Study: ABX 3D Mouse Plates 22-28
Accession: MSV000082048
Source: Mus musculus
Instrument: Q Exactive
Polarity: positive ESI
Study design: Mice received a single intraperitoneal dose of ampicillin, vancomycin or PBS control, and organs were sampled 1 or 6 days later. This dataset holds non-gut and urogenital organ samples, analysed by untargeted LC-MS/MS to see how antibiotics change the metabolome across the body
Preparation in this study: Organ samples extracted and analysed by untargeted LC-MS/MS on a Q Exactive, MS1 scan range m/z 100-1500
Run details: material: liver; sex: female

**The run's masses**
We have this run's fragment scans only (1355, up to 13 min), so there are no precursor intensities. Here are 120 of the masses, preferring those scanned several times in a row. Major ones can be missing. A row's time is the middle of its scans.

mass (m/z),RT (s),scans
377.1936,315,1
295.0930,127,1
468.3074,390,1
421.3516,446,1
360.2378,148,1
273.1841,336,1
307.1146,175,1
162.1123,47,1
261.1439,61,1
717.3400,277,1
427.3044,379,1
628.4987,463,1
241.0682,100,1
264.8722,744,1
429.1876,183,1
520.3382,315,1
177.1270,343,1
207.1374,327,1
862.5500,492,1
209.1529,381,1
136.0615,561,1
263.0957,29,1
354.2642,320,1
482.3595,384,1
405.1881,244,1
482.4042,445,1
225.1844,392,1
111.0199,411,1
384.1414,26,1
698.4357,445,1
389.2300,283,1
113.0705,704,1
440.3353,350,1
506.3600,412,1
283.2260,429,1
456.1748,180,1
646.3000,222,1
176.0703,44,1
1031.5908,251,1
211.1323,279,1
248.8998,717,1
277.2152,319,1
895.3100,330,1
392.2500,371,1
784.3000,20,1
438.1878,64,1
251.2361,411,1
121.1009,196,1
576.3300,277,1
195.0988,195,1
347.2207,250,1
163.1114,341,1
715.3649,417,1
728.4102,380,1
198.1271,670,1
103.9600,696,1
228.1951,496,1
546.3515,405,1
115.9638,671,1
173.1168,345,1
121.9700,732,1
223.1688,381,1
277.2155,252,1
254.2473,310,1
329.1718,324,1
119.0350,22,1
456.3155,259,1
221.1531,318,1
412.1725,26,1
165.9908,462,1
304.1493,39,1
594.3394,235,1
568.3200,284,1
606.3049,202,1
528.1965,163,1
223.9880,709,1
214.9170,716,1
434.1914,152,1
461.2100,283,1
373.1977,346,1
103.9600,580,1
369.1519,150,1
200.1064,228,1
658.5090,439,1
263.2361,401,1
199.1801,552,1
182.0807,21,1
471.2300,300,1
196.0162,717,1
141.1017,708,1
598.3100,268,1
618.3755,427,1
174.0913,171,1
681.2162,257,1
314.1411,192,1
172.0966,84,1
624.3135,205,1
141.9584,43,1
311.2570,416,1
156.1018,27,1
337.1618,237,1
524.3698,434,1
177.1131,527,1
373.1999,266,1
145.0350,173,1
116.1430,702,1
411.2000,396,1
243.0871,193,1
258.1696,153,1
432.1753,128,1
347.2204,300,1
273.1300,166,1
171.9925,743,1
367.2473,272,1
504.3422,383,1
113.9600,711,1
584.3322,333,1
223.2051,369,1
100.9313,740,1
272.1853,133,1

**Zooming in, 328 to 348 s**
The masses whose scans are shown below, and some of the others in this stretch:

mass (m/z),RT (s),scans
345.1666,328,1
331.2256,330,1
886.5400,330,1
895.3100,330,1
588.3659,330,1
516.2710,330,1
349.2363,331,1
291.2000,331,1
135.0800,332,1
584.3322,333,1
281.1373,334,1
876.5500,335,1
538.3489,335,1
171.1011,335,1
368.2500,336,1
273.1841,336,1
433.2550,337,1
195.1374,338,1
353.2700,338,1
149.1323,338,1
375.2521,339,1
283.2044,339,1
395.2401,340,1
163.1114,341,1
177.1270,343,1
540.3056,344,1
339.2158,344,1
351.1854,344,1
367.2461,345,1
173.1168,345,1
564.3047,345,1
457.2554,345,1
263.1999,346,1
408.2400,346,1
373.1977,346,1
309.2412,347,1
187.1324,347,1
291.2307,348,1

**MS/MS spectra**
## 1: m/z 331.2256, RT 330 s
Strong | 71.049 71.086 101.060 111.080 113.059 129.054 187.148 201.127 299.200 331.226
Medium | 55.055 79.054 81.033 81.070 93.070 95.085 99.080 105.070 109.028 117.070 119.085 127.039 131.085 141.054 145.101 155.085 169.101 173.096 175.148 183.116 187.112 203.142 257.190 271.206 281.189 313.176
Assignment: Ion formula C21H31O3+; adduct and structure open. Estimated probability 1.00.
Fragment ions:
- m/z 55.055 C4H7+
- m/z 71.049 C4H7O+
- m/z 71.086 C5H11+
- m/z 79.054 C6H7+
- m/z 81.033 C5H5O+
- m/z 81.070 C6H9+
- m/z 93.070 C7H9+
- m/z 95.085 C7H11+
- m/z 99.080 C6H11O+
- m/z 101.060 C5H9O2+
- m/z 105.070 C8H9+
- m/z 109.028 C6H5O2+
- m/z 111.080 C7H11O+
- m/z 113.059 C6H9O2+
- m/z 117.070 C9H9+
- m/z 119.085 C9H11+
- m/z 127.039 C6H7O3+
- m/z 129.054 C6H9O3+
- m/z 131.085 C10H11+
- m/z 141.054 C7H9O3+ (loss of C14H22)
- m/z 145.101 C11H13+ (loss of C10H18O3)
- m/z 155.085 C12H11+ (loss of C9H20O3)
- m/z 169.101 C13H13+ (loss of C8H18O3)
- m/z 173.096 C12H13O+ (loss of C9H18O2)
- m/z 175.148 C13H19+ (loss of C8H12O3)
- m/z 183.116 C14H15+ (loss of C7H16O3)
- m/z 187.112 C13H15O+ (loss of C8H16O2)
- m/z 187.148 C14H19+ (loss of C7H12O3)
- m/z 201.127 C14H17O+ (loss of C7H14O2)
- m/z 203.142 C14H19O+ (loss of C7H12O2)
- m/z 257.190 C18H25O+ (loss of C3H6O2)
- m/z 271.206 C19H27O+ (loss of C2H4O2)
- m/z 281.189 C20H25O+
- m/z 299.200 C20H27O2+ (loss of CH4O)
- m/z 331.226 precursor

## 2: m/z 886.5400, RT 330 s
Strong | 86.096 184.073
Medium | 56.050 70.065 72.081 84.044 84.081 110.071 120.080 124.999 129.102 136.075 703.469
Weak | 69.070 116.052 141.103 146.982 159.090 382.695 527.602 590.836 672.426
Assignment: Fragments with one fitting formula: 136.075 C8H10NO+, 129.102 C6H13N2O+, 120.080 C8H10N+, 110.071 C5H8N3+, 86.096 C5H12N+, 84.081 C5H10N+, 84.044 C4H6NO+, 72.081 C4H10N+, 70.065 C4H8N+, 56.050 C3H6N+. Often a marker: 120.080 (phenylalanine immonium), 84.081 (lysine or pipecolate immonium), 84.044 (glutamate or glutamine fragment); isomers are possible.

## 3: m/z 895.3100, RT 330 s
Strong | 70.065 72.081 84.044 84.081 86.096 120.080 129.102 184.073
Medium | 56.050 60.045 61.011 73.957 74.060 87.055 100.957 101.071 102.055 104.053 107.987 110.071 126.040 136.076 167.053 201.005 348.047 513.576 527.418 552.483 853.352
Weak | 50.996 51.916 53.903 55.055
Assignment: Fragments with one fitting formula: 136.076 C8H10NO+, 129.102 C6H13N2O+, 120.080 C8H10N+, 110.071 C5H8N3+, 102.055 C4H8NO2+, 101.071 C4H9N2O+, 87.055 C3H7N2O+, 86.096 C5H12N+, 84.081 C5H10N+, 84.044 C4H6NO+, 74.060 C3H8NO+, 72.081 C4H10N+, 70.065 C4H8N+, 60.045 C2H6NO+, 56.050 C3H6N+. Often a marker: 136.076 (tyrosine immonium), 120.080 (phenylalanine immonium), 84.081 (lysine or pipecolate immonium); isomers are possible.

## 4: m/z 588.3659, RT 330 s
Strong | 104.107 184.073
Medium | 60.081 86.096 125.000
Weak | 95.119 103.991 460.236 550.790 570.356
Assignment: Lipid PC 22:3 (C30H54NO8P, [M+H]+); chains and positions are not fixed. Estimated probability 0.95.
Fragment ions:
- m/z 60.081 C3H10N+
- m/z 86.096 C5H12N+
- m/z 104.107 C5H14NO+
- m/z 125.000 C2H6O4P+
- m/z 184.073 C5H15NO4P+
- m/z 570.356 C30H53NO7P+ (loss of H2O)

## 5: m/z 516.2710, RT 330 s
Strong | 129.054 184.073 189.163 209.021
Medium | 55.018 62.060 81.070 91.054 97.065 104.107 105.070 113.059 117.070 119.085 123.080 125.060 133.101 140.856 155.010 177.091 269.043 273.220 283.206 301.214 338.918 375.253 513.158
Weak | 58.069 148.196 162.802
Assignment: Best ion formula, uncertain: C25H43NO8P+. Estimated probability 0.68.
Fragment ions:
- m/z 55.018 C3H3O+
- m/z 62.060 C2H8NO+
- m/z 81.070 C6H9+
- m/z 91.054 C7H7+
- m/z 97.065 C6H9O+
- m/z 104.107 C5H14NO+
- m/z 105.070 C8H9+
- m/z 113.059 C6H9O2+
- m/z 117.070 C9H9+
- m/z 119.085 C9H11+
- m/z 123.080 C8H11O+
- m/z 125.060 C7H9O2+
- m/z 129.054 C6H9O3+
- m/z 133.101 C10H13+
- m/z 155.010 C3H8O5P+
- m/z 177.091 C11H13O2+
- m/z 184.073 C5H15NO4P+
- m/z 189.163 C14H21+
- m/z 209.021 C6H10O6P+
- m/z 269.043 C8H14O8P+
- m/z 273.220 C19H29O+
- m/z 283.206 C20H27O+
- m/z 375.253 C23H35O4+ (loss of C2H8NO4P)

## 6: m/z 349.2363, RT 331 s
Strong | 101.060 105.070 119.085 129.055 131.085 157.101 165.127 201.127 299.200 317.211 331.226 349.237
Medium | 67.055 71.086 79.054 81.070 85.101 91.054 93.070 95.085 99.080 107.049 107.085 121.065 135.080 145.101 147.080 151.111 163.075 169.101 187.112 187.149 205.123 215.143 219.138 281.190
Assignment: Ion formula C21H33O4+; adduct and structure open. Estimated probability 1.00.
Fragment ions:
- m/z 67.055 C5H7+
- m/z 71.086 C5H11+
- m/z 79.054 C6H7+
- m/z 81.070 C6H9+
- m/z 85.101 C6H13+
- m/z 91.054 C7H7+
- m/z 93.070 C7H9+
- m/z 95.085 C7H11+
- m/z 99.080 C6H11O+
- m/z 101.060 C5H9O2+
- m/z 105.070 C8H9+
- m/z 107.049 C7H7O+
- m/z 107.085 C8H11+
- m/z 119.085 C9H11+
- m/z 121.065 C8H9O+
- m/z 129.055 C6H9O3+
- m/z 131.085 C10H11+
- m/z 135.080 C9H11O+
- m/z 145.101 C11H13+
- m/z 147.080 C10H11O+
- m/z 151.111 C10H15O+ (loss of C11H18O3)
- m/z 157.101 C12H13+ (loss of C9H20O4)
- m/z 163.075 C10H11O2+ (loss of C11H22O2)
- m/z 165.127 C11H17O+ (loss of C10H16O3)
- m/z 169.101 C13H13+
- m/z 187.112 C13H15O+ (loss of C8H18O3)
- m/z 201.127 C14H17O+ (loss of C7H16O3)
- m/z 205.123 C13H17O2+ (loss of C8H16O2)
- m/z 215.143 C15H19O+ (loss of C6H14O3)
- m/z 219.138 C14H19O2+ (loss of C7H14O2)
- m/z 281.190 C20H25O+
- m/z 299.200 C20H27O2+
- m/z 317.211 C20H29O3+ (loss of CH4O)
- m/z 331.226 C21H31O3+ (loss of H2O)
- m/z 349.237 precursor

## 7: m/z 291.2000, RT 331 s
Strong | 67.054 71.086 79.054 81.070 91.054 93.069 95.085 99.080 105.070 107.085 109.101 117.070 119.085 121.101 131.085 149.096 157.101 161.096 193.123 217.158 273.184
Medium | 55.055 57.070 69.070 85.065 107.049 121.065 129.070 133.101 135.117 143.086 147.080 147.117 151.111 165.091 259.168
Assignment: Fragments with one fitting formula: 99.080 C6H11O+, 91.054 C7H7+, 85.065 C5H9O+, 81.070 C6H9+, 79.054 C6H7+, 71.086 C5H11+, 69.070 C5H9+, 67.054 C5H7+, 57.070 C4H9+, 55.055 C4H7+. Often a marker: 91.054 (benzyl or tropylium); isomers are possible.

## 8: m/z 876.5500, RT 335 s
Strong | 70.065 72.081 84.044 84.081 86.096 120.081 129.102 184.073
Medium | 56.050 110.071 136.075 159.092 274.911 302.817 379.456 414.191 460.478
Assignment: Fragments with one fitting formula: 159.092 C10H11N2+, 136.075 C8H10NO+, 129.102 C6H13N2O+, 120.081 C8H10N+, 110.071 C5H8N3+, 86.096 C5H12N+, 84.081 C5H10N+, 84.044 C4H6NO+, 72.081 C4H10N+, 70.065 C4H8N+, 56.050 C3H6N+. Often a marker: 136.075 (tyrosine immonium), 120.081 (phenylalanine immonium), 110.071 (histidine immonium); isomers are possible.

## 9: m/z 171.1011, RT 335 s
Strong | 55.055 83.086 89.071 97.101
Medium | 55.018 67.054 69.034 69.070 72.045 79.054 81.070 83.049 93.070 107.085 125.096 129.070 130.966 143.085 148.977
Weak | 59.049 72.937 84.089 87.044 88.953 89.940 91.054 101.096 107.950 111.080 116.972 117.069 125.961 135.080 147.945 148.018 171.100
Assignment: Ion formula C9H15O3+; adduct and structure open. Estimated probability 1.00. Class: Lactones.
Fragment ions:
- m/z 55.018 C3H3O+ (loss of C6H12O2)
- m/z 55.055 C4H7+ (loss of C5H8O3)
- m/z 67.054 C5H7+ (loss of C4H8O3)
- m/z 69.034 C4H5O+ (loss of C5H10O2)
- m/z 69.070 C5H9+ (loss of C4H6O3)
- m/z 79.054 C6H7+ (loss of C3H8O3)
- m/z 81.070 C6H9+ (loss of C3H6O3)
- m/z 83.049 C5H7O+ (loss of C4H8O2)
- m/z 83.086 C6H11+ (loss of C3H4O3)
- m/z 91.054 C7H7+
- m/z 93.070 C7H9+ (loss of C2H6O3)
- m/z 97.101 C7H13+ (loss of C2H2O3)
- m/z 107.085 C8H11+ (loss of CH2O2 + H2O)
- m/z 125.096 C8H13O+ (loss of CH2O2)
- m/z 171.100 precursor

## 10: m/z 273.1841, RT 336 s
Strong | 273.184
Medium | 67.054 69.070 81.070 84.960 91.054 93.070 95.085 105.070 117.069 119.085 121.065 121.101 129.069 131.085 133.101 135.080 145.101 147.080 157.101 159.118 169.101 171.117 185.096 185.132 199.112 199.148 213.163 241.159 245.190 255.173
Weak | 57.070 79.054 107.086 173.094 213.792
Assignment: Ion formula C18H25O2+; adduct and structure open. Estimated probability 0.99.
Fragment ions:
- m/z 57.070 C4H9+
- m/z 67.054 C5H7+
- m/z 69.070 C5H9+
- m/z 79.054 C6H7+ (loss of C12H18O2)
- m/z 81.070 C6H9+ (loss of C12H16O2)
- m/z 91.054 C7H7+ (loss of C11H18O2)
- m/z 93.070 C7H9+ (loss of C11H16O2)
- m/z 95.085 C7H11+ (loss of C11H14O2)
- m/z 105.070 C8H9+ (loss of C10H16O2)
- m/z 107.086 C8H11+ (loss of C10H14O2)
- m/z 117.069 C9H9+ (loss of C9H16O2)
- m/z 119.085 C9H11+ (loss of C9H14O2)
- m/z 121.065 C8H9O+ (loss of C10H16O)
- m/z 121.101 C9H13+ (loss of C9H12O2)
- m/z 129.069 C10H9+ (loss of C8H16O2)
- m/z 131.085 C10H11+ (loss of C8H14O2)
- m/z 133.101 C10H13+ (loss of C8H12O2)
- m/z 135.080 C9H11O+ (loss of C9H14O)
- m/z 145.101 C11H13+ (loss of C7H12O2)
- m/z 147.080 C10H11O+ (loss of C8H14O)
- m/z 157.101 C12H13+ (loss of C6H12O2)
- m/z 169.101 C13H13+ (loss of C5H12O2)
- m/z 171.117 C13H15+ (loss of C5H10O2)
- m/z 185.096 C13H13O+ (loss of C5H12O)
- m/z 185.132 C14H17+ (loss of C4H8O2)
- m/z 199.112 C14H15O+ (loss of C4H10O)
- m/z 199.148 C15H19+ (loss of C3H6O2)
- m/z 213.163 C16H21+ (loss of C2H4O2)
- m/z 241.159 C17H21O+ (loss of CH4O)
- m/z 245.190 C17H25O+ (loss of CO)
- m/z 255.173 C18H23O+ (loss of H2O)
- m/z 273.184 precursor

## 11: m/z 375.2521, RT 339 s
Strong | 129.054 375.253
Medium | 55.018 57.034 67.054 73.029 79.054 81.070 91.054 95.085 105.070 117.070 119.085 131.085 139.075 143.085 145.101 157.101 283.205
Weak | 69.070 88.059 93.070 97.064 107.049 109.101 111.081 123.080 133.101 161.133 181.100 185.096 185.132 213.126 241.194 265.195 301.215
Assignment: Ion formula C23H35O4+; adduct and structure open. Estimated probability 0.99.
Fragment ions:
- m/z 55.018 C3H3O+
- m/z 57.034 C3H5O+
- m/z 67.054 C5H7+
- m/z 69.070 C5H9+
- m/z 73.029 C3H5O2+
- m/z 79.054 C6H7+
- m/z 81.070 C6H9+
- m/z 91.054 C7H7+
- m/z 93.070 C7H9+
- m/z 95.085 C7H11+
- m/z 97.064 C6H9O+
- m/z 105.070 C8H9+
- m/z 117.070 C9H9+
- m/z 119.085 C9H11+
- m/z 129.054 C6H9O3+
- m/z 131.085 C10H11+
- m/z 139.075 C8H11O2+
- m/z 143.085 C11H11+
- m/z 145.101 C11H13+
- m/z 157.101 C12H13+
- m/z 181.100 C14H13+
- m/z 241.194 C18H25+ (loss of C5H10O4)
- m/z 265.195 C20H25+
- m/z 283.205 C20H27O+ (loss of C3H8O3)
- m/z 375.253 precursor

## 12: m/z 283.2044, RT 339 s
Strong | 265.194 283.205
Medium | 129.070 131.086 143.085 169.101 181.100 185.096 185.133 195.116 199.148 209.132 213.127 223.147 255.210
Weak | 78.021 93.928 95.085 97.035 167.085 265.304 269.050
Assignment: Ion formula C20H27O+; adduct and structure open. Estimated probability 0.99.
Fragment ions:
- m/z 95.085 C7H11+ (loss of C13H16O)
- m/z 129.070 C10H9+ (loss of C10H18O)
- m/z 131.086 C10H11+ (loss of C10H16O)
- m/z 143.085 C11H11+ (loss of C9H16O)
- m/z 167.085 C13H11+ (loss of C7H16O)
- m/z 169.101 C13H13+ (loss of C7H14O)
- m/z 181.100 C14H13+ (loss of C6H14O)
- m/z 185.096 C13H13O+ (loss of C7H14)
- m/z 185.133 C14H17+ (loss of C6H10O)
- m/z 195.116 C15H15+ (loss of C5H12O)
- m/z 199.148 C15H19+ (loss of C5H8O)
- m/z 209.132 C16H17+ (loss of C4H10O)
- m/z 213.127 C15H17O+ (loss of C5H10)
- m/z 223.147 C17H19+ (loss of C3H8O)
- m/z 255.210 C19H27+ (loss of CO)
- m/z 265.194 C20H25+ (loss of H2O)
- m/z 283.205 precursor

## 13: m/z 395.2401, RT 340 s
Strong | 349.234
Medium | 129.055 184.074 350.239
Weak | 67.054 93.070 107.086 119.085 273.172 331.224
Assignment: Best ion formula, uncertain: C20H36NaO6+. Estimated probability 0.71.
Fragment ions:
- m/z 129.055 C6H9O3+
- m/z 331.224 C19H32NaO3+ (loss of CH2O2 + H2O)
- m/z 349.234 C19H34NaO4+ (loss of CH2O2)

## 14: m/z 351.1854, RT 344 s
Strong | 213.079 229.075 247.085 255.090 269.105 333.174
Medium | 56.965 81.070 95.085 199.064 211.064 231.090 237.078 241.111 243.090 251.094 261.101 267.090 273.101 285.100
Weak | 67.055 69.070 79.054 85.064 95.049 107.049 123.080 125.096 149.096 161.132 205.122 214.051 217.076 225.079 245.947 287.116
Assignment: Fragments with one fitting formula: 95.085 C7H11+, 81.070 C6H9+.

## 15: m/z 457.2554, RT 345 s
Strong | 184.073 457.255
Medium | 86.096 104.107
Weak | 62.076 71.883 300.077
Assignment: Fragments with one fitting formula: 104.107 C5H14NO+, 86.096 C5H12N+.

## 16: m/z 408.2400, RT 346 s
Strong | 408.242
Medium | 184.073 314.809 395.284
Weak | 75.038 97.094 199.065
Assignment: Ranked ion formulas (unconfirmed): C19H38NO6S+, score 0.10.

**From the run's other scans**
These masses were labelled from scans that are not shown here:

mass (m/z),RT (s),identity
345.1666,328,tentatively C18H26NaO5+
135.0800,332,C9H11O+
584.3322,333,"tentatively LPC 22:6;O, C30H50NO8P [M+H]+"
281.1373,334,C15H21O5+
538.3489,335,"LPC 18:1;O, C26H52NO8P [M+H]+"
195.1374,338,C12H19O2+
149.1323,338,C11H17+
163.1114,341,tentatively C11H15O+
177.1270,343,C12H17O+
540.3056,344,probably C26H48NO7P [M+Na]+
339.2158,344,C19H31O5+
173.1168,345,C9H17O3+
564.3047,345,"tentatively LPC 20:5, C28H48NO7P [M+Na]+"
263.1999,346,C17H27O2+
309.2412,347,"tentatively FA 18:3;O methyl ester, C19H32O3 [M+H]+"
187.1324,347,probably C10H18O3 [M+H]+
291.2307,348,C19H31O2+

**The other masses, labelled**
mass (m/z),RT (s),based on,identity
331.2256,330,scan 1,C21H31O3+
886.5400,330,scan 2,no label
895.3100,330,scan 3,no label
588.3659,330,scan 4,"PC 22:3, C30H54NO8P [M+H]+"
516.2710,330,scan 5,tentatively C25H43NO8P+
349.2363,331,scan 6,C21H33O4+
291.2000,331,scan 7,no label
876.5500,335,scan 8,no label
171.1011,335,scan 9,C9H15O3+
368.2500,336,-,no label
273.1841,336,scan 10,C18H25O2+
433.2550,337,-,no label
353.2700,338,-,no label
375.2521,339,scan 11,C23H35O4+
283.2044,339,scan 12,C20H27O+
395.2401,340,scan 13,tentatively C20H36NaO6+
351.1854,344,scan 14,no label
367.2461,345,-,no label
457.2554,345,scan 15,no label
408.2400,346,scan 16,no label
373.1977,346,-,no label